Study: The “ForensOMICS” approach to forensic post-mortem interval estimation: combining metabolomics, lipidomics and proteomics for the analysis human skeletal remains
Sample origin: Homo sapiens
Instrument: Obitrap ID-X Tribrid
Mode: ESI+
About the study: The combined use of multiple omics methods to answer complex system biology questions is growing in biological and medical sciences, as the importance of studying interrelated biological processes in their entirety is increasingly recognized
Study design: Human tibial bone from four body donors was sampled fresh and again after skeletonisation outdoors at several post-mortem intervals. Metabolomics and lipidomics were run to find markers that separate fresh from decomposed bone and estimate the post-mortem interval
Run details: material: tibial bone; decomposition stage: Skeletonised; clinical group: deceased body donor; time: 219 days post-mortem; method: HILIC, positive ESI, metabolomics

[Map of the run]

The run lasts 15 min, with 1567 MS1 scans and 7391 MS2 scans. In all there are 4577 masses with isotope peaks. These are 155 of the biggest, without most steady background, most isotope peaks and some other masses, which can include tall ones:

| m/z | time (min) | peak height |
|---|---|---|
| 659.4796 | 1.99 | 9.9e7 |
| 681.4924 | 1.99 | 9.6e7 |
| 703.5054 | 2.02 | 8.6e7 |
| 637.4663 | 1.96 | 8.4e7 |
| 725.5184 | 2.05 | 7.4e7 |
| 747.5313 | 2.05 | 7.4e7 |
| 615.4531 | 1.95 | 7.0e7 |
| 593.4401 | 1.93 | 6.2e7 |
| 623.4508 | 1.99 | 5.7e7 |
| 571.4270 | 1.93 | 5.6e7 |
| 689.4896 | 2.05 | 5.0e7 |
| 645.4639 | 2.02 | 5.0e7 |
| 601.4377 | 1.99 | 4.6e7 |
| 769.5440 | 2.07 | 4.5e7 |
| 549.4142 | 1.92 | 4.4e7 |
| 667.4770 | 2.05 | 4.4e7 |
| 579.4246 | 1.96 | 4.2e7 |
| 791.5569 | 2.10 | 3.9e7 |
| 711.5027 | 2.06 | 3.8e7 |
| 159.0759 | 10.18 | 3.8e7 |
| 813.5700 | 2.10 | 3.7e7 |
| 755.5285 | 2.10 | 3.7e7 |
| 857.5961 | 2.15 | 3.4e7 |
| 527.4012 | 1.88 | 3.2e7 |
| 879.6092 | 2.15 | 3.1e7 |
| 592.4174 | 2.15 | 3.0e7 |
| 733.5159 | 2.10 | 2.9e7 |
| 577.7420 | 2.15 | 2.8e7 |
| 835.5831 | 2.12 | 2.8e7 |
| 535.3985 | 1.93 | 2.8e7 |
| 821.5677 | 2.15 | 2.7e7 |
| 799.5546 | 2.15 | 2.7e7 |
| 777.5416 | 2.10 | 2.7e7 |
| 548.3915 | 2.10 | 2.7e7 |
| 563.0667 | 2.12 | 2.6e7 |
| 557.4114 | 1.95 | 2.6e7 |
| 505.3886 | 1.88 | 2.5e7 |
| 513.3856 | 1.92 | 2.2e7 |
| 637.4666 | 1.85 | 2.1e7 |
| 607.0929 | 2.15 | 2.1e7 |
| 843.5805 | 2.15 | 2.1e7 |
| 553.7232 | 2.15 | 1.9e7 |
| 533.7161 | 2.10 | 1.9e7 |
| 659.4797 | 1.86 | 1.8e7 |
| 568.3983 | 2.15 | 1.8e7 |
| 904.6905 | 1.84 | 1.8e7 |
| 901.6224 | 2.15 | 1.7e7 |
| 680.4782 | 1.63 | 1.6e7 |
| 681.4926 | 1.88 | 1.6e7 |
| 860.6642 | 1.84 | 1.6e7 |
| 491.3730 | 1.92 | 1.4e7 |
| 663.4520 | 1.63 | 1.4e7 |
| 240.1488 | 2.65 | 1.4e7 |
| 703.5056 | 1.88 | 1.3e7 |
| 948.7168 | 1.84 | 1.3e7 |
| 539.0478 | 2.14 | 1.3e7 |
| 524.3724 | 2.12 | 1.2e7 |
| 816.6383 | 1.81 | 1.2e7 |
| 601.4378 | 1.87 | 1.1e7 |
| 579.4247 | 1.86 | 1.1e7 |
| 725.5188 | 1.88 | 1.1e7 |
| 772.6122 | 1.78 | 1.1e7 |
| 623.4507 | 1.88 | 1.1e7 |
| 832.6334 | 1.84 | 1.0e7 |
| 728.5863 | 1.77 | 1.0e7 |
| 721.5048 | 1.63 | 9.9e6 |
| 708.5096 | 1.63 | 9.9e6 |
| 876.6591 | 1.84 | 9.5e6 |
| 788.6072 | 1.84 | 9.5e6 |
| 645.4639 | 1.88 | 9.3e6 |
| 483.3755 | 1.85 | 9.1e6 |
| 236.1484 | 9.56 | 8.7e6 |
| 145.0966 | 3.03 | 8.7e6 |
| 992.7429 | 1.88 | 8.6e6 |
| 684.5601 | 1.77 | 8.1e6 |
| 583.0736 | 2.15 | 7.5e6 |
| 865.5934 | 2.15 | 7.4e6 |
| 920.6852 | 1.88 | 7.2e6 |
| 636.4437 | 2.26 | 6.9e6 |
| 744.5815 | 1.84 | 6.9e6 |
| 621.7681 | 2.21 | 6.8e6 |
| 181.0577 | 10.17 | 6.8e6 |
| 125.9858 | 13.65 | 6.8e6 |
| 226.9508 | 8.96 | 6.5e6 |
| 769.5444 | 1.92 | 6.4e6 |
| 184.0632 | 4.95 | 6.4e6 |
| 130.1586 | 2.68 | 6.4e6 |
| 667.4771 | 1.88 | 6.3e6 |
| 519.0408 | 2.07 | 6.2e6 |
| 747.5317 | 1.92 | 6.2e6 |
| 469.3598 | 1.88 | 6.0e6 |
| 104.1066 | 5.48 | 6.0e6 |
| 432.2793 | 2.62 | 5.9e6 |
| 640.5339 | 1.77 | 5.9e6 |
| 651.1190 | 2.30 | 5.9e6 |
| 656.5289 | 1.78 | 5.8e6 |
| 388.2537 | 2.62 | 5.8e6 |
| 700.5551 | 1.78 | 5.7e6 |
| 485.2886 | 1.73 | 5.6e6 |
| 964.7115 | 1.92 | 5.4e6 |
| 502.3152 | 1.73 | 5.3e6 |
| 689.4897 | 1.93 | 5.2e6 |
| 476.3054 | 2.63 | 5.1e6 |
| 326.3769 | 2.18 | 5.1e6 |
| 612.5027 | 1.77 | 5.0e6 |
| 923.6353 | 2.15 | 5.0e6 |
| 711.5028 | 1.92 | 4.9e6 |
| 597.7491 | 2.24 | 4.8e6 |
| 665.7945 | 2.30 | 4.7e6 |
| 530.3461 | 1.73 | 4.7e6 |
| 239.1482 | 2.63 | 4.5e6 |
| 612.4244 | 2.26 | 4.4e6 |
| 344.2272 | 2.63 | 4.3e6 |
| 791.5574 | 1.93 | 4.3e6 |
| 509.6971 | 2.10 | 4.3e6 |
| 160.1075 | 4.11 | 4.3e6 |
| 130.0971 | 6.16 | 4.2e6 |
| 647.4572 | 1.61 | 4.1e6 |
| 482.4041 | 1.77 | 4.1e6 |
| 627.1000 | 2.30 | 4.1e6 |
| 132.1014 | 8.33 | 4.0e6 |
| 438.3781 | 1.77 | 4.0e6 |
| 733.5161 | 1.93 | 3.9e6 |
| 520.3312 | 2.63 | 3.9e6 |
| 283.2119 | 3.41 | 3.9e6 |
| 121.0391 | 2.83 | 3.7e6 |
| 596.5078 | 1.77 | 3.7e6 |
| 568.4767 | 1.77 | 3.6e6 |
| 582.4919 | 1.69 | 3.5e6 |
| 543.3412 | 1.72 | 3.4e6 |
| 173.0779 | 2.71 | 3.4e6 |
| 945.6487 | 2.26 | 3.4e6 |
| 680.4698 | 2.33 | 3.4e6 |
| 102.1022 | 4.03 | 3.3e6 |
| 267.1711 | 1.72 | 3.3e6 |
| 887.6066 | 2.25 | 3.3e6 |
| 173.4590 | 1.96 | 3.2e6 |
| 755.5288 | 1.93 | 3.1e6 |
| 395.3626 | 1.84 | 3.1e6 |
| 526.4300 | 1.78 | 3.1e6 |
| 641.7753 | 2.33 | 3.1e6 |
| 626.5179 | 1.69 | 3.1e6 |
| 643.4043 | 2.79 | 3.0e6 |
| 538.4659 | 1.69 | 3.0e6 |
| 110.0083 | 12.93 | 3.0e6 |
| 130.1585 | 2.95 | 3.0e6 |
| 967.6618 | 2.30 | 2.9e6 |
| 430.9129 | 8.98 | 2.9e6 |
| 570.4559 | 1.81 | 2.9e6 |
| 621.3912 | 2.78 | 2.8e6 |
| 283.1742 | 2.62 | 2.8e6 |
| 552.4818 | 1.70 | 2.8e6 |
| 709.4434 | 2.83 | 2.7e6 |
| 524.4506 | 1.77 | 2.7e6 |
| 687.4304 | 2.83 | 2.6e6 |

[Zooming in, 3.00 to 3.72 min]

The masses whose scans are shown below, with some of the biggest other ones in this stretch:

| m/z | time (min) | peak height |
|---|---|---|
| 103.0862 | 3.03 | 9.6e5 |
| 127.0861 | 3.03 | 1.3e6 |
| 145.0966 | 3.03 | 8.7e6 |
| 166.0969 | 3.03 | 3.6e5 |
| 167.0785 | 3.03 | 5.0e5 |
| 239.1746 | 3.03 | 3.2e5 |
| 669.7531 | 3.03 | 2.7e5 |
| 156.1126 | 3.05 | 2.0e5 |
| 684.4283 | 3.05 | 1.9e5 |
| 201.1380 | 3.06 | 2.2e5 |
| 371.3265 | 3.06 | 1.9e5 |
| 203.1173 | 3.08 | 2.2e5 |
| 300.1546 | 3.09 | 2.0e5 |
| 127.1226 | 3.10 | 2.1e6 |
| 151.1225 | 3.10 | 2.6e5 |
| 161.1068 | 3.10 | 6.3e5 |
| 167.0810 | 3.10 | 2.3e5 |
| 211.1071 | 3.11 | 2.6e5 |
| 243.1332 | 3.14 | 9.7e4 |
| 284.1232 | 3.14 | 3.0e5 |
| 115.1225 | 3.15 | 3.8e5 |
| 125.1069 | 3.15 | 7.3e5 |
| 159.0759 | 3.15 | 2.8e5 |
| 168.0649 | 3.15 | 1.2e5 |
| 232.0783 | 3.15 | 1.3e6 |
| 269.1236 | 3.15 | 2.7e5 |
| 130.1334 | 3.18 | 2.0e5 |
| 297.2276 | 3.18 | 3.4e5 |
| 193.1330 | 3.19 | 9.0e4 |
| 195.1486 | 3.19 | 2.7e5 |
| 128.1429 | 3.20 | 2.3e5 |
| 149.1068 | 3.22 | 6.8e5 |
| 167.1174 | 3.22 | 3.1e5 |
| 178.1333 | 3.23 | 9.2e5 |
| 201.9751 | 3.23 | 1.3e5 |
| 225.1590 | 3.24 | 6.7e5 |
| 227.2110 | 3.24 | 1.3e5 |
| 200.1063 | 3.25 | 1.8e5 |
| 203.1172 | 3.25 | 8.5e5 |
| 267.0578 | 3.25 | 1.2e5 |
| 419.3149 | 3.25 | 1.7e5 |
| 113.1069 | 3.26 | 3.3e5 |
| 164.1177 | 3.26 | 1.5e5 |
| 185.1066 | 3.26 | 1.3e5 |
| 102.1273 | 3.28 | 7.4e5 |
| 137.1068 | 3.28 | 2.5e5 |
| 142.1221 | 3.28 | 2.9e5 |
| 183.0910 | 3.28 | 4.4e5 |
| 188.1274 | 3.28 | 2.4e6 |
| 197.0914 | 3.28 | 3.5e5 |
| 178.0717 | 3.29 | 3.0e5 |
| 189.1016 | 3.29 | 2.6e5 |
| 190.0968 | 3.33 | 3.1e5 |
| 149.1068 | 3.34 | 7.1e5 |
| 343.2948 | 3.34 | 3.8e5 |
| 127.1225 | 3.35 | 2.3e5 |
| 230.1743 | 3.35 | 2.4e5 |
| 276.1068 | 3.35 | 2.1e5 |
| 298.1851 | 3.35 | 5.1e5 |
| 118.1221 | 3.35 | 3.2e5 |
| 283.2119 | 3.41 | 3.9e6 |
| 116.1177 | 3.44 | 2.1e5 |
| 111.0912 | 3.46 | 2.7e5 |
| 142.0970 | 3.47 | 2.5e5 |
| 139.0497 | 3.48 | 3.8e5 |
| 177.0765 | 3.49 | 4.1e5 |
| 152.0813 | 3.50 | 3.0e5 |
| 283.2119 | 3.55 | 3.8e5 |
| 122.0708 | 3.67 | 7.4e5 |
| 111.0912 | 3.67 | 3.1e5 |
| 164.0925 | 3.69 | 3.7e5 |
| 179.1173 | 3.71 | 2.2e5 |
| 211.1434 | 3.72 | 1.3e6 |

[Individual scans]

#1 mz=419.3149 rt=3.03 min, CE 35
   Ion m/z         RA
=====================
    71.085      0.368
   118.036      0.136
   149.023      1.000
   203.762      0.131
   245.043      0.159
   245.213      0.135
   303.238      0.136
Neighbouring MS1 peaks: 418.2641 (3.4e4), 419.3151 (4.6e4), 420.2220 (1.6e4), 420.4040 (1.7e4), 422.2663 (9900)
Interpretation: Ion formula probably C26H43O4+.
Fragment ions:
  71.085 C5H11+
  149.023 C8H5O3+

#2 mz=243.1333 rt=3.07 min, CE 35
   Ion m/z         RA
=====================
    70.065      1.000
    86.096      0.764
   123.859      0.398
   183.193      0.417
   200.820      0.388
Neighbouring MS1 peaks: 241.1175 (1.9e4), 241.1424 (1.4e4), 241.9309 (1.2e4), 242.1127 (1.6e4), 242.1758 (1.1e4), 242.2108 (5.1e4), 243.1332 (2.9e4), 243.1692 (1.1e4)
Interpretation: Ion formula probably C11H19N2O4+.
Fragment ions:
  70.065 C4H8N+
  86.096 C5H12N+

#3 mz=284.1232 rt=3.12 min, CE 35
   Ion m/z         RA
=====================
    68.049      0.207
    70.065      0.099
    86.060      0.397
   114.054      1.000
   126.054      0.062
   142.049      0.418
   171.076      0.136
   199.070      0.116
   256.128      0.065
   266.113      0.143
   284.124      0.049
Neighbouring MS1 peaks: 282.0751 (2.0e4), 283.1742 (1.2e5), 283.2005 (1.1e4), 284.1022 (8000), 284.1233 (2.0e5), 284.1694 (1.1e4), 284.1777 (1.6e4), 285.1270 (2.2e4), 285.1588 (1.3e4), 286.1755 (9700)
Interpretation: Ion C12H18N3O5+, likely [M+H]+ of C12H17N3O5; structure open. Class: Carboxylic acids and derivatives.
Fragment ions:
  68.049 C4H6N+
  70.065 C4H8N+
  86.060 C4H8NO+
  114.054 C5H8NO2+
  126.054 C6H8NO2+
  142.049 C6H8NO3+
  171.076 C7H11N2O3+
  199.070 C8H11N2O4+
  256.128 C11H18N3O4+
  266.113 C12H16N3O4+
  284.124 precursor
Candidates for C12H17N3O5 [M+H]+, with the chance of each:
  O=CN1CC(O)CC1C(=O)NCC(=O)N1CCCC1=O (in silico), p=0.08
  O=C1NCC(=O)N2CC(O)CC2C(=O)N2CC(O)CC12 (in silico), p=0.03
  none of these, p=0.89

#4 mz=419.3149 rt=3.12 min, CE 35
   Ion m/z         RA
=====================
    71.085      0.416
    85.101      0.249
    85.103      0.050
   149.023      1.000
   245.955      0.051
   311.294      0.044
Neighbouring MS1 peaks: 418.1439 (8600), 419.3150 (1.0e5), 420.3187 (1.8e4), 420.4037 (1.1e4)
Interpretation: Ion C26H43O4+, likely [M+H]+ of C26H42O4; structure open.
Fragment ions:
  71.085 C5H11+
  85.101 C6H13+
  149.023 C8H5O3+

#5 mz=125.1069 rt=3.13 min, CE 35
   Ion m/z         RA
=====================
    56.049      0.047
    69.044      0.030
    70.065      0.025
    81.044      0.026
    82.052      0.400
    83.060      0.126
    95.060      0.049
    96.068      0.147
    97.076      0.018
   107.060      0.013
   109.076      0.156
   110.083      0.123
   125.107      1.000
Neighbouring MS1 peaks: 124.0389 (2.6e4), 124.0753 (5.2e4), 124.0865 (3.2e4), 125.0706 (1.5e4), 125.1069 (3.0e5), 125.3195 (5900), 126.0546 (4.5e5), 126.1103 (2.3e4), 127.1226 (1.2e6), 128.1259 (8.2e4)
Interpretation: Ion formula C7H13N2+; adduct and structure open.
Fragment ions:
  56.049 C3H6N+
  69.044 C3H5N2+
  70.065 C4H8N+
  81.044 C4H5N2+
  83.060 C4H7N2+
  95.060 C5H7N2+
  97.076 C5H9N2+
  109.076 C6H9N2+
  125.107 precursor

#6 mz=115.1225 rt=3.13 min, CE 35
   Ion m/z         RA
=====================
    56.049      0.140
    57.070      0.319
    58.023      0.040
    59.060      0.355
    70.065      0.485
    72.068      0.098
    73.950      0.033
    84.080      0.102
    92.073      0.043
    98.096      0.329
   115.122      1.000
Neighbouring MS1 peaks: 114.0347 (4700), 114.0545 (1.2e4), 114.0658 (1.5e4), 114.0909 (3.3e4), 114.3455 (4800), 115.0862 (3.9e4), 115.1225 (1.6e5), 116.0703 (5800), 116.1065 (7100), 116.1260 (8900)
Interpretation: Ion C6H15N2+, likely [M+H]+ of C6H14N2; structure open. Class: Organonitrogen compounds.
Fragment ions:
  56.049 C3H6N+
  57.070 C4H9+
  59.060 C2H7N2+
  70.065 C4H8N+
  84.080 C5H10N+
  98.096 C6H12N+
  115.122 precursor
Candidates for C6H14N2 [M+H]+, with the chance of each:
  hexan-2-ylidenehydrazine, CCCCC(C)=NN, p=0.10
  N'-methylpentanimidamide, CCCCC(N)=NC, p=0.03
  3-methylpentan-2-ylidenehydrazine, CCC(C)C(C)=NN, p=0.03
  none of these, p=0.84

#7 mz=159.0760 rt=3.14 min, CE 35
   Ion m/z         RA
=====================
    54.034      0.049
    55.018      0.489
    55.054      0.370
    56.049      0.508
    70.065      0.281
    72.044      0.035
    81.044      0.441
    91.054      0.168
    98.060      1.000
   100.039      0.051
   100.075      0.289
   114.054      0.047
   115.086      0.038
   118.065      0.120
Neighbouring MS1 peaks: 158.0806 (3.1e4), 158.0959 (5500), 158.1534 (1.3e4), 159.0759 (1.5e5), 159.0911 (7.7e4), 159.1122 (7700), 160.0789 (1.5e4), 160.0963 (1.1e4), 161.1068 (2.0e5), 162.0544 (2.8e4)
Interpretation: Ion formula C6H11N2O3+; adduct and structure open.
Fragment ions:
  54.034 C3H4N+
  55.018 C3H3O+
  55.054 C4H7+
  56.049 C3H6N+
  70.065 C4H8N+
  81.044 C4H5N2+
  98.060 C5H8NO+
  100.039 C4H6NO2+
  100.075 C5H10NO+
  114.054 C5H8NO2+
Candidates for C6H10N2O3 [M+H]+, with the chance of each:
  (5-oxopyrrolidin-2-yl)methylcarbamic acid, O=C(O)NCC1CCC(=O)N1, p=0.08
  3-(2-oxo-1,3-oxazolidin-5-yl)propanamide, NC(=O)CCC1CNC(=O)O1, p=0.05
  (6-oxopiperidin-3-yl)carbamic acid, O=C(O)NC1CCC(=O)NC1, p=0.03
  none of these, p=0.84

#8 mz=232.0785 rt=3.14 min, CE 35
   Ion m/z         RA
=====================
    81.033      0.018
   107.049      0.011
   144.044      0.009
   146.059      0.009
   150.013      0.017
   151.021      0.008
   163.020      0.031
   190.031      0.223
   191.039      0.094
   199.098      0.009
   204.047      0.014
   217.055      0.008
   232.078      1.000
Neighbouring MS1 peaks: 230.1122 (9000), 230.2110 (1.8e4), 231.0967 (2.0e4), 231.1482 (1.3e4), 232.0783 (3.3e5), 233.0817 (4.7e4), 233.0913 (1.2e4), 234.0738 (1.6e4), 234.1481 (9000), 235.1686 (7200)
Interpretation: Ion formula C13H14NOS+; adduct and structure open.
Fragment ions:
  81.033 C5H5O+
  107.049 C7H7O+
  146.059 C9H8NO+
  163.020 C9H7OS+
  190.031 C10H8NOS+
  191.039 C10H9NOS+•
  204.047 C11H10NOS+
  232.078 precursor

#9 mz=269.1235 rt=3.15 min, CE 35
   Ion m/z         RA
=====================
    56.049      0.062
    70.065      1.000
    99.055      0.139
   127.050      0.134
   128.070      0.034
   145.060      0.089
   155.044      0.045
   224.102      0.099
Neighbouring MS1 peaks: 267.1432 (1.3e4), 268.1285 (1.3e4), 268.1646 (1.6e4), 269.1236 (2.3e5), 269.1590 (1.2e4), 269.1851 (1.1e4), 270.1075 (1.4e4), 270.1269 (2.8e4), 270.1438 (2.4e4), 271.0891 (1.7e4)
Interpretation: Ion C11H17N4O4+, likely [M+H]+ of C11H16N4O4; structure open. Class: Carboxylic acids and derivatives.
Fragment ions:
  56.049 C3H6N+
  70.065 C4H8N+
  99.055 C4H7N2O+
  127.050 C5H7N2O2+
  145.060 C5H9N2O3+
  155.044 C6H7N2O3+
  224.102 C10H14N3O3+
Candidates for C11H16N4O4 [M+H]+, with the chance of each:
  CN1CC(=O)N(CC(=O)N2CCCC2C(N)=O)C1=O (in silico), p=0.16
  none of these, p=0.84

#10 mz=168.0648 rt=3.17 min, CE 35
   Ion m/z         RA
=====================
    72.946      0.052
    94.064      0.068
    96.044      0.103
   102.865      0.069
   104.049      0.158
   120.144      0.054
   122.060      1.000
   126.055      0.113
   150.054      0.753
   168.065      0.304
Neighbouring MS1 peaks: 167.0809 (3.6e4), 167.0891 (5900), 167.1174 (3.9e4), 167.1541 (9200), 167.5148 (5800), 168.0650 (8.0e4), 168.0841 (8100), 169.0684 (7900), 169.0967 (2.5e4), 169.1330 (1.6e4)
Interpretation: Ion C8H10NO3+, likely [M+H]+ of C8H9NO3; structure open. Class: Pyridines and derivatives.
Fragment ions:
  94.064 C6H8N+
  96.044 C5H6NO+
  104.049 C7H6N+
  122.060 C7H8NO+
  126.055 C6H8NO2+
  150.054 C8H8NO2+
  168.065 precursor
Candidates for C8H9NO3 [M+H]+, with the chance of each:
  Pyridoxal, Cc1ncc(CO)c(C=O)c1O, p=0.10
  none of these, p=0.90

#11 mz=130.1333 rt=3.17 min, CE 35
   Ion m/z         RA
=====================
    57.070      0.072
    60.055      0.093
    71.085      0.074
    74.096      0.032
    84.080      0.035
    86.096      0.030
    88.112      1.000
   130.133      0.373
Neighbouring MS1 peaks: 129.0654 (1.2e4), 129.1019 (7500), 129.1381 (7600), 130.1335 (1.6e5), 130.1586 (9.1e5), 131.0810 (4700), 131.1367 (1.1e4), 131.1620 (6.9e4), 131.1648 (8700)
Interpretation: Ion C6H16N3+, likely [M+H]+ of C6H15N3; structure open.
Fragment ions:
  57.070 C4H9+
  71.085 C5H11+
  88.112 C5H14N+
  130.133 precursor
Candidates for C6H15N3 [M+H]+, with the chance of each:
  2-pentylguanidine, CCCCCN=C(N)N, p=0.06
  2-(3-methylbutyl)guanidine, CC(C)CCN=C(N)N, p=0.05
  none of these, p=0.89

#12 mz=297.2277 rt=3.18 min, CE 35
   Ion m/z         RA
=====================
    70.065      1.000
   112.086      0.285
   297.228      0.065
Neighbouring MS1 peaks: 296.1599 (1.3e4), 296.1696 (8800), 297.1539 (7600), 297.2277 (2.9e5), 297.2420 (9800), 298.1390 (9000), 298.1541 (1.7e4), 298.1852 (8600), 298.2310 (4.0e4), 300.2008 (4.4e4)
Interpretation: Tentative formulas, best first: C15H29N4O2+, score 0.80. Top candidate: [M+H]+ of C15H28N4O2. If C15H29N4O2+: peaks explained: 112.086 C5H10N3+, 70.065 C4H8N+.

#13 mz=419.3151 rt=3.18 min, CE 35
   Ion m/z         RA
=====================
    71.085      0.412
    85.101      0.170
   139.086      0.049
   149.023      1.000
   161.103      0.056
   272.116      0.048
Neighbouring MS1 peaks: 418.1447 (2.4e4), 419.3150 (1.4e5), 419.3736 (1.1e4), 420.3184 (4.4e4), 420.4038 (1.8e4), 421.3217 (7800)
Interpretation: Ion C26H43O4+, likely [M+H]+ of C26H42O4; structure open. Class: Benzene and substituted derivatives.
Fragment ions:
  71.085 C5H11+
  85.101 C6H13+
  149.023 C8H5O3+

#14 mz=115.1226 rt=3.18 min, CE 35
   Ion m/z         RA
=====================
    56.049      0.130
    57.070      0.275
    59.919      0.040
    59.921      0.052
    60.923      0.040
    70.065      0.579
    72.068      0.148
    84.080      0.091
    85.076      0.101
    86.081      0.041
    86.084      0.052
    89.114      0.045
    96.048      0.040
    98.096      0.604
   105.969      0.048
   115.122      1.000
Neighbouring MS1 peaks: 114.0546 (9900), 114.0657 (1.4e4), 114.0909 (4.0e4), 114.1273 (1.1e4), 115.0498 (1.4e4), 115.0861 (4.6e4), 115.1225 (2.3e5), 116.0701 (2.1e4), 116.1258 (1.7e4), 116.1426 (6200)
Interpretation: Ion C6H15N2+, likely [M+H]+ of C6H14N2; structure open. Class: Organonitrogen compounds.
Fragment ions:
  56.049 C3H6N+
  57.070 C4H9+
  70.065 C4H8N+
  84.080 C5H10N+
  85.076 C4H9N2+
  98.096 C6H12N+
  115.122 precursor
Candidates for C6H14N2 [M+H]+, with the chance of each:
  hexan-2-ylidenehydrazine, CCCCC(C)=NN, p=0.09
  N'-methylpentanimidamide, CCCCC(N)=NC, p=0.03
  3-methylpentan-2-ylidenehydrazine, CCC(C)C(C)=NN, p=0.03
  none of these, p=0.85

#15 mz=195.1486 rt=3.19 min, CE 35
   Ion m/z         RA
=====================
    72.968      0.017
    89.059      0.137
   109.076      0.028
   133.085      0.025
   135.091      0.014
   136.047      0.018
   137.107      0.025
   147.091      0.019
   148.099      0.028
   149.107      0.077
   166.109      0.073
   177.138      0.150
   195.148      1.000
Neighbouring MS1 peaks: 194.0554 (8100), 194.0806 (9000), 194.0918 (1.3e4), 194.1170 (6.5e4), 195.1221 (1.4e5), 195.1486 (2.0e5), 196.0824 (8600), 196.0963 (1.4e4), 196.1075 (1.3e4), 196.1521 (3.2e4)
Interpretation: Ion formula C11H19N2O+; adduct and structure open.
Fragment ions:
  109.076 C6H9N2+
  135.091 C8H11N2+
  137.107 C8H13N2+
  147.091 C9H11N2+
  148.099 C9H12N2+•
  149.107 C9H13N2+
  166.109 C9H14N2O+•
  177.138 C11H17N2+
  195.148 precursor

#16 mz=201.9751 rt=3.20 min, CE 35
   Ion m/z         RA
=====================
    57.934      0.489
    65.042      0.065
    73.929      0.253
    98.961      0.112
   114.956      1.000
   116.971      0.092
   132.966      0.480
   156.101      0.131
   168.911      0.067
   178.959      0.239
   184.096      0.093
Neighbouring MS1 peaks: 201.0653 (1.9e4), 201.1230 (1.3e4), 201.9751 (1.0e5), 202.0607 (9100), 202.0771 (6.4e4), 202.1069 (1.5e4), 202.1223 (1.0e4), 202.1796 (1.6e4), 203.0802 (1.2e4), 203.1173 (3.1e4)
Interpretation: Likely inorganic or metal-containing ion. The spectrum may be mixed.

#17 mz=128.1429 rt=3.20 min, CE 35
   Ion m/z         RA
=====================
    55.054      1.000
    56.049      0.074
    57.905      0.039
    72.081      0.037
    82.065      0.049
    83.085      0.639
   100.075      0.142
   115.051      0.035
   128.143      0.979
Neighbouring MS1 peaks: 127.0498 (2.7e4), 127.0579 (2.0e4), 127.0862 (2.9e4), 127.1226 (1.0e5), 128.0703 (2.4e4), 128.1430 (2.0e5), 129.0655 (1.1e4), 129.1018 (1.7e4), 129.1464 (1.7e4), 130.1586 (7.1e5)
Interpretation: Ion formula C8H18N+; adduct and structure open. Class: Organonitrogen compounds.
Fragment ions:
  55.054 C4H7+
  56.049 C3H6N+
  83.085 C6H11+
  128.143 precursor

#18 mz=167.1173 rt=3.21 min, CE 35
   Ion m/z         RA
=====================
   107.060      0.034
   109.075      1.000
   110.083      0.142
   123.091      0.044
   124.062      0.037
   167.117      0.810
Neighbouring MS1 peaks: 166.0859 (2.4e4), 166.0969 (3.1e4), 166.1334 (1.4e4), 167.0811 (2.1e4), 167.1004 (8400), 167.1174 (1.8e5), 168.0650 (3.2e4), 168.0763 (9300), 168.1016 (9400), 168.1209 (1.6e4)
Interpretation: Ion C9H15N2O+, likely [M+H]+ of C9H14N2O; structure open.
Fragment ions:
  109.075 C6H9N2+
  123.091 C7H11N2+
  167.117 precursor

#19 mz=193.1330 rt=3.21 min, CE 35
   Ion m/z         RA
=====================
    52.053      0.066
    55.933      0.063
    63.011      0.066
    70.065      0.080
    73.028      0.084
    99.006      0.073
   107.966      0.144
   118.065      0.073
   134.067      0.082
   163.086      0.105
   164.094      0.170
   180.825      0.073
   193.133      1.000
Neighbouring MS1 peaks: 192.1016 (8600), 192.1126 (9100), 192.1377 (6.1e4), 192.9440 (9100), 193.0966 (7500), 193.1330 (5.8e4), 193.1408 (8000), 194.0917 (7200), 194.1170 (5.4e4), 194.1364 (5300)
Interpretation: Ion formula probably C11H17N2O+.

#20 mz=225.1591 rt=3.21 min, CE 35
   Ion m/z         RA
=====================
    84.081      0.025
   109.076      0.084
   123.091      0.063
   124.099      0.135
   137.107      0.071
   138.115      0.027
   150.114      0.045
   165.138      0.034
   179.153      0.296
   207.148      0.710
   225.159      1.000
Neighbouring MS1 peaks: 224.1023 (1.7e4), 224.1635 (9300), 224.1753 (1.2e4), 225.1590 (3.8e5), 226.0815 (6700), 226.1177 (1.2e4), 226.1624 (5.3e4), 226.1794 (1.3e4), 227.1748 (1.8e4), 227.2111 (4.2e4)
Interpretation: Ion C12H21N2O2+, likely [M+H]+ of C12H20N2O2; structure open.
Fragment ions:
  109.076 C6H9N2+
  123.091 C7H11N2+
  137.107 C8H13N2+
  165.138 C10H17N2+
  179.153 C11H19N2+
  207.148 C12H19N2O+
  225.159 precursor

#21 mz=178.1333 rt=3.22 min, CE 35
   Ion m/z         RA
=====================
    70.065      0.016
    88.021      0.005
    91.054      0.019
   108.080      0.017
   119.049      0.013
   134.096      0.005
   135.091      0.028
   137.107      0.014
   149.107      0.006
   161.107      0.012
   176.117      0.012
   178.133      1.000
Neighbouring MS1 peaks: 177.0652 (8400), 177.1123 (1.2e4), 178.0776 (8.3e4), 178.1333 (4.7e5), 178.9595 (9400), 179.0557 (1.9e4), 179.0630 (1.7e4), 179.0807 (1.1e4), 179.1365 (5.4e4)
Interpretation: Ion formula C10H16N3+; adduct and structure open.
Fragment ions:
  70.065 C4H8N+
  91.054 C7H7+
  108.080 C7H10N+
  134.096 C9H12N+
  135.091 C8H11N2+
  137.107 C8H13N2+
  149.107 C9H13N2+
  161.107 C10H13N2+
  178.133 precursor

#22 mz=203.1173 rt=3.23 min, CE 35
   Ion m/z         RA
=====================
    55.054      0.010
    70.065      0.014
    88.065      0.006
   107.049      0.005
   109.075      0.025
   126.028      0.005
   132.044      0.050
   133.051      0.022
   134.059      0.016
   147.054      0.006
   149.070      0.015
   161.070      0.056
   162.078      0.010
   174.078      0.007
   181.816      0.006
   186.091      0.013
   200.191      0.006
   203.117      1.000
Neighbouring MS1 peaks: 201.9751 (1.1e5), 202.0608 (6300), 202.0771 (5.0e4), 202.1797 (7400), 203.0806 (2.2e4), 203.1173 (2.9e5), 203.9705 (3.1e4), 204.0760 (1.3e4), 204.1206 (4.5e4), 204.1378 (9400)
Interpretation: Ion formula C12H15N2O+; adduct and structure open.
Fragment ions:
  55.054 C4H7+
  70.065 C4H8N+
  107.049 C7H7O+
  109.075 C6H9N2+
  132.044 C8H6NO+
  133.051 C8H7NO+•
  134.059 C8H8NO+
  147.054 C8H7N2O+
  149.070 C8H9N2O+
  161.070 C9H9N2O+
  162.078 C9H10N2O+•
  174.078 C10H10N2O+•
  186.091 C12H12NO+
  203.117 precursor

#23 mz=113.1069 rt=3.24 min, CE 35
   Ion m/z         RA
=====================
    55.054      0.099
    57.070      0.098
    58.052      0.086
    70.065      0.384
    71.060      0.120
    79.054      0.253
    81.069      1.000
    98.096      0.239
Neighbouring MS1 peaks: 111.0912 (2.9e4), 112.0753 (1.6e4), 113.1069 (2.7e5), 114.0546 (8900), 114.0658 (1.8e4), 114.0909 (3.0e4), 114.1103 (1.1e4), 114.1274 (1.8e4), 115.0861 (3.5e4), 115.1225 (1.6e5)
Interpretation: Ion C6H13N2+, likely [M+H]+ of C6H12N2; structure open.

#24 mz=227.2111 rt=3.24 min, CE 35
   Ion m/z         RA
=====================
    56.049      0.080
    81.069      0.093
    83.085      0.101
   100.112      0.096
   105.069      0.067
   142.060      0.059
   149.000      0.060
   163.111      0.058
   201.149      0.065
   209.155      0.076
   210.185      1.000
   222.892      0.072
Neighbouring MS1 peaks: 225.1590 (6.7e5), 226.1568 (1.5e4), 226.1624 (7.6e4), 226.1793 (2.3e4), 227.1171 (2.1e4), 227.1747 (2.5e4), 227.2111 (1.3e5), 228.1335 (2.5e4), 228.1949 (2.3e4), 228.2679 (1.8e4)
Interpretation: Ion formula probably C13H27N2O+.
Fragment ions:
  56.049 C3H6N+
  81.069 C6H9+
  83.085 C6H11+
  100.112 C6H14N+
  105.069 C8H9+
  210.185 C13H24NO+

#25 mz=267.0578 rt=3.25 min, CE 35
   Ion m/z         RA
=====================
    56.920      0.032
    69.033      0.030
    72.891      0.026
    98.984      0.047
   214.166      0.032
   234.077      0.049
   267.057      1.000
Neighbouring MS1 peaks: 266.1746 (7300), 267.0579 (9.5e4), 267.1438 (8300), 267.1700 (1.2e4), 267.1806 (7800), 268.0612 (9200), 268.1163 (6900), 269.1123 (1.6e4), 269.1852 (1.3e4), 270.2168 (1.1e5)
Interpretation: Ion formula probably C9H12N2NaO6+. This ion alone may not settle the call.

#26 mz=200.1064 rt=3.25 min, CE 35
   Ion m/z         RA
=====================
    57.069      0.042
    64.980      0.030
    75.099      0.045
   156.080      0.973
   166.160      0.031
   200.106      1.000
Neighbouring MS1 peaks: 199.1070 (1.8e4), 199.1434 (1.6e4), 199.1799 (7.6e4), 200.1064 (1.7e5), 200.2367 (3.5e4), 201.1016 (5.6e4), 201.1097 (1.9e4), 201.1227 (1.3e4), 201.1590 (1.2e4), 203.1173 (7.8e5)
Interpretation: Ion formula C13H14NO+; adduct and structure open.
Fragment ions:
  57.069 C4H9+
  156.080 C11H10N+
  200.106 precursor

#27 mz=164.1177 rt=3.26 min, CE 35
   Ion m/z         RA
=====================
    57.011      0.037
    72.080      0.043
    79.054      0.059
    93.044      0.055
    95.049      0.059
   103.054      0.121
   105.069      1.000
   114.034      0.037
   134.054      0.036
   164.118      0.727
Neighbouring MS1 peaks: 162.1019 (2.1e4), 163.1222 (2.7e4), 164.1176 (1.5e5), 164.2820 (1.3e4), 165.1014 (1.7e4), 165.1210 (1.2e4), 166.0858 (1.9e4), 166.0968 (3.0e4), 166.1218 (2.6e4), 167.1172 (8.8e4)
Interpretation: Ion C9H14N3+, likely [M+H]+ of C9H13N3; structure open.
Fragment ions:
  72.080 C4H10N+
  79.054 C6H7+
  93.044 C5H5N2+
  103.054 C8H7+
  105.069 C8H9+
  164.118 precursor

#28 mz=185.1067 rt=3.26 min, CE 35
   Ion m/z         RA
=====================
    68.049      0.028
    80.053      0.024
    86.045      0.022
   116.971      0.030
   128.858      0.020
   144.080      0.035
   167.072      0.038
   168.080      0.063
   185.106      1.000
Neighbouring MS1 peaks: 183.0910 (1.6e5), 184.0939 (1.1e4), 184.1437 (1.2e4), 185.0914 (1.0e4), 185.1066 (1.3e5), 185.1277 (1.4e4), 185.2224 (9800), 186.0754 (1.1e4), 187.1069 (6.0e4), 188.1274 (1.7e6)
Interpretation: Ion formula C12H13N2+; adduct and structure open.
Fragment ions:
  68.049 C4H6N+
  144.080 C10H10N+
  167.072 C12H9N+•
  168.080 C12H10N+
  185.106 precursor

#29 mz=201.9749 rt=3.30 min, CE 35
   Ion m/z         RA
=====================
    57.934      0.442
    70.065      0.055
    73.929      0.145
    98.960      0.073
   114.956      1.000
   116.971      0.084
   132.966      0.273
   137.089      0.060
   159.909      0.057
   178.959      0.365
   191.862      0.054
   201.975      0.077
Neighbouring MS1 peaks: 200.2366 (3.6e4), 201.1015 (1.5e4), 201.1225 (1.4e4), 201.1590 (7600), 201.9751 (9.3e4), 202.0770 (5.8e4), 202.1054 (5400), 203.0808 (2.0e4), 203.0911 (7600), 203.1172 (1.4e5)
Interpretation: Likely inorganic or metal-containing ion.

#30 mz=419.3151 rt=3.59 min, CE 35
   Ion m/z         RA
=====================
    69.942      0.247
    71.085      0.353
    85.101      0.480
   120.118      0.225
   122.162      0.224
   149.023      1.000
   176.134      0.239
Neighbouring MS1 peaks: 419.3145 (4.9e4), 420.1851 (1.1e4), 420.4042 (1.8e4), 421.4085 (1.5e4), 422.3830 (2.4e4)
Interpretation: [M+H]+ of C26H42O4; probably Diisononyl phthalate, CC(C)CCCCCCOC(=O)c1ccccc1C(=O)OCCCCCCC(C)C or a near isomer. Class: Benzene and substituted derivatives.
Fragment ions:
  71.085 C5H11+
  85.101 C6H13+
  149.023 C8H5O3+
Candidates for C26H42O4 [M+H]+, with the chance of each:
  Diisononyl phthalate, CC(C)CCCCCCOC(=O)c1ccccc1C(=O)OCCCCCCC(C)C, p=0.20
  Bis(3,5,5-trimethylhexyl) phthalate, CC(CCOC(=O)c1ccccc1C(=O)OCCC(C)CC(C)(C)C)CC(C)(C)C, p=0.09
  bis(2,4-dimethylheptyl) benzene-1,2-dicarboxylate, CCCC(C)CC(C)COC(=O)c1ccccc1C(=O)OCC(C)CC(C)CCC, p=0.05
  Dinonyl phthalate, CCCCCCCCCOC(=O)c1ccccc1C(=O)OCCCCCCCCC, p=0.04
  none of these, p=0.62

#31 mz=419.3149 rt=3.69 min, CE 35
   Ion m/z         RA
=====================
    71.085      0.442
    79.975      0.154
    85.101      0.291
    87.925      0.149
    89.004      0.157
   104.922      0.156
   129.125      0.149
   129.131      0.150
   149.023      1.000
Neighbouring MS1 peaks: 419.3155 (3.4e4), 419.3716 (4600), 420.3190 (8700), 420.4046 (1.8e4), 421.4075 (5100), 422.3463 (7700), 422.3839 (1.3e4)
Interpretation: Ion formula C26H43O4+; adduct and structure open. This scan alone may not settle the call.
Fragment ions:
  71.085 C5H11+
  85.101 C6H13+
  149.023 C8H5O3+
Candidates for C26H42O4 [M+H]+, with the chance of each:
  Diisononyl phthalate, CC(C)CCCCCCOC(=O)c1ccccc1C(=O)OCCCCCCC(C)C, p=0.14
  Octyl decyl phthalate, CCCCCCCCCCOC(=O)c1ccccc1C(=O)OCCCCCCCC, p=0.03
  none of these, p=0.83

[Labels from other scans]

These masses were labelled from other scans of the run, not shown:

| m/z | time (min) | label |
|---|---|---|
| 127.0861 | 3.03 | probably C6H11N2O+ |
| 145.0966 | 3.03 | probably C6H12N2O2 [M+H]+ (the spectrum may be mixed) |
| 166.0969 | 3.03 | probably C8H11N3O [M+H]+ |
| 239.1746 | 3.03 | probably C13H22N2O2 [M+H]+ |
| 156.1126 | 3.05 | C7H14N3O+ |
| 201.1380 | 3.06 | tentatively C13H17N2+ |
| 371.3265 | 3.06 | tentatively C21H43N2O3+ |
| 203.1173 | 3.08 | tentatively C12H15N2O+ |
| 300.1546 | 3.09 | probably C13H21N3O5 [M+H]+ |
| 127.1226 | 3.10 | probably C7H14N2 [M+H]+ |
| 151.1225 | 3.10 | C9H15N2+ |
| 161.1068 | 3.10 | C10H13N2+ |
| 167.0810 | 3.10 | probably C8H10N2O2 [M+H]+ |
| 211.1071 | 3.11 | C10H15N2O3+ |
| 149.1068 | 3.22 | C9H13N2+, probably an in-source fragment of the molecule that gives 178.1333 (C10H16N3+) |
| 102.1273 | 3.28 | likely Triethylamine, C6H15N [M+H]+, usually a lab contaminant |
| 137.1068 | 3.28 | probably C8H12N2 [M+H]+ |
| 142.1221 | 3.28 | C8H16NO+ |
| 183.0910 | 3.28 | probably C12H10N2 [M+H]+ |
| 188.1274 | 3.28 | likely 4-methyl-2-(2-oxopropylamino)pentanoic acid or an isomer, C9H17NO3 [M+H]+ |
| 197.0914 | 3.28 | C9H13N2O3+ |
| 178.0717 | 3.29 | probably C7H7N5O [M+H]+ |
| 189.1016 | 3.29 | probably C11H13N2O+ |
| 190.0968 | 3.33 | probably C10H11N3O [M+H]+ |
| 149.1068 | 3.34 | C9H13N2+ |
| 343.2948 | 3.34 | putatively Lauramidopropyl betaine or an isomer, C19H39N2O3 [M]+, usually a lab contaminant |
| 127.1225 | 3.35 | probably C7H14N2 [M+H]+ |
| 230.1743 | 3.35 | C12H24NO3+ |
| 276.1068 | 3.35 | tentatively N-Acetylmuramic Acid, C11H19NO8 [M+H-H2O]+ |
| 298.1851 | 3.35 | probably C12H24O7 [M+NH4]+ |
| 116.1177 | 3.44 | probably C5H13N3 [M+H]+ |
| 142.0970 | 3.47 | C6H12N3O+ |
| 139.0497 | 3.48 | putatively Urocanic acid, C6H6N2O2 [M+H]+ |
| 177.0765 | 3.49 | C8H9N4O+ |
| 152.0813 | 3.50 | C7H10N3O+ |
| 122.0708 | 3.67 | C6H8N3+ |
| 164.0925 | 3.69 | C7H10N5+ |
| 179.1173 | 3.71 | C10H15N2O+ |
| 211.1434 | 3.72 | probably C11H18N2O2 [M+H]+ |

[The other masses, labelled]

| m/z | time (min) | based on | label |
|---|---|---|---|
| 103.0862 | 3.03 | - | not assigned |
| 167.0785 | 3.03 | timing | probably [M+Na]+ of the molecule that gives 145.0966 (C6H12N2O2) |
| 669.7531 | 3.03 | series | probably a PEG-type polymer or detergent, in a series 44.026 Da apart in neutral mass |
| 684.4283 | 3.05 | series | probably a PEG-type polymer or detergent, in a series 44.026 Da apart in neutral mass |
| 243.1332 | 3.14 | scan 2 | tentatively C11H19N2O4+ |
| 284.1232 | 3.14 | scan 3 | probably C12H17N3O5 [M+H]+ |
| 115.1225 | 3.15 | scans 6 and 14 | probably C6H14N2 [M+H]+ |
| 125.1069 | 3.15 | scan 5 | C7H13N2+ |
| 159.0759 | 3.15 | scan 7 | C6H11N2O3+ |
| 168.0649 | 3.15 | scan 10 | probably C8H9NO3 [M+H]+ |
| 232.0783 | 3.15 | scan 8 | C13H14NOS+ |
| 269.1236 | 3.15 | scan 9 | probably C11H16N4O4 [M+H]+ |
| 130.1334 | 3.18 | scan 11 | probably C6H15N3 [M+H]+ |
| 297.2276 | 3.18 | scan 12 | not assigned |
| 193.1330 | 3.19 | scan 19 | tentatively C11H17N2O+ |
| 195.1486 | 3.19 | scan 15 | C11H19N2O+ |
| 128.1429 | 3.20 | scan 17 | C8H18N+ |
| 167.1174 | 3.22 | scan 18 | probably C9H14N2O [M+H]+ |
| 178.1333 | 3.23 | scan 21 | C10H16N3+ |
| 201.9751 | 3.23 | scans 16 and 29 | probably an inorganic or metal-containing ion |
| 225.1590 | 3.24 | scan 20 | probably C12H20N2O2 [M+H]+ |
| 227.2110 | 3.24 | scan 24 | tentatively C13H27N2O+ |
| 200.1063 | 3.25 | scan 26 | C13H14NO+ |
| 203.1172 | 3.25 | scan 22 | C12H15N2O+ |
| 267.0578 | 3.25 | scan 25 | tentatively C9H12N2NaO6+ |
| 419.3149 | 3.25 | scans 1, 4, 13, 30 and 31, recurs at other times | likely Diisononyl phthalate or an isomer, C26H42O4 [M+H]+, usually a lab contaminant (perhaps background, or a peak's tail) |
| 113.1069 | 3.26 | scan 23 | probably C6H12N2 [M+H]+ |
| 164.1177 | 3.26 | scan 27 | probably C9H13N3 [M+H]+ |
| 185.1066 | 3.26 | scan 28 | C12H13N2+ |
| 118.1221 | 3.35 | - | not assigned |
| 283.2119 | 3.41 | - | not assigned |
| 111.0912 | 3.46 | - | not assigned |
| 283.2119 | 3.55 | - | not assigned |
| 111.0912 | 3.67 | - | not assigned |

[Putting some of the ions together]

- At 3.03 min, 2 masses probably come from one molecule, C6H12N2O2: 145.0966 [M+H]+ and 167.0785 [M+Na]+.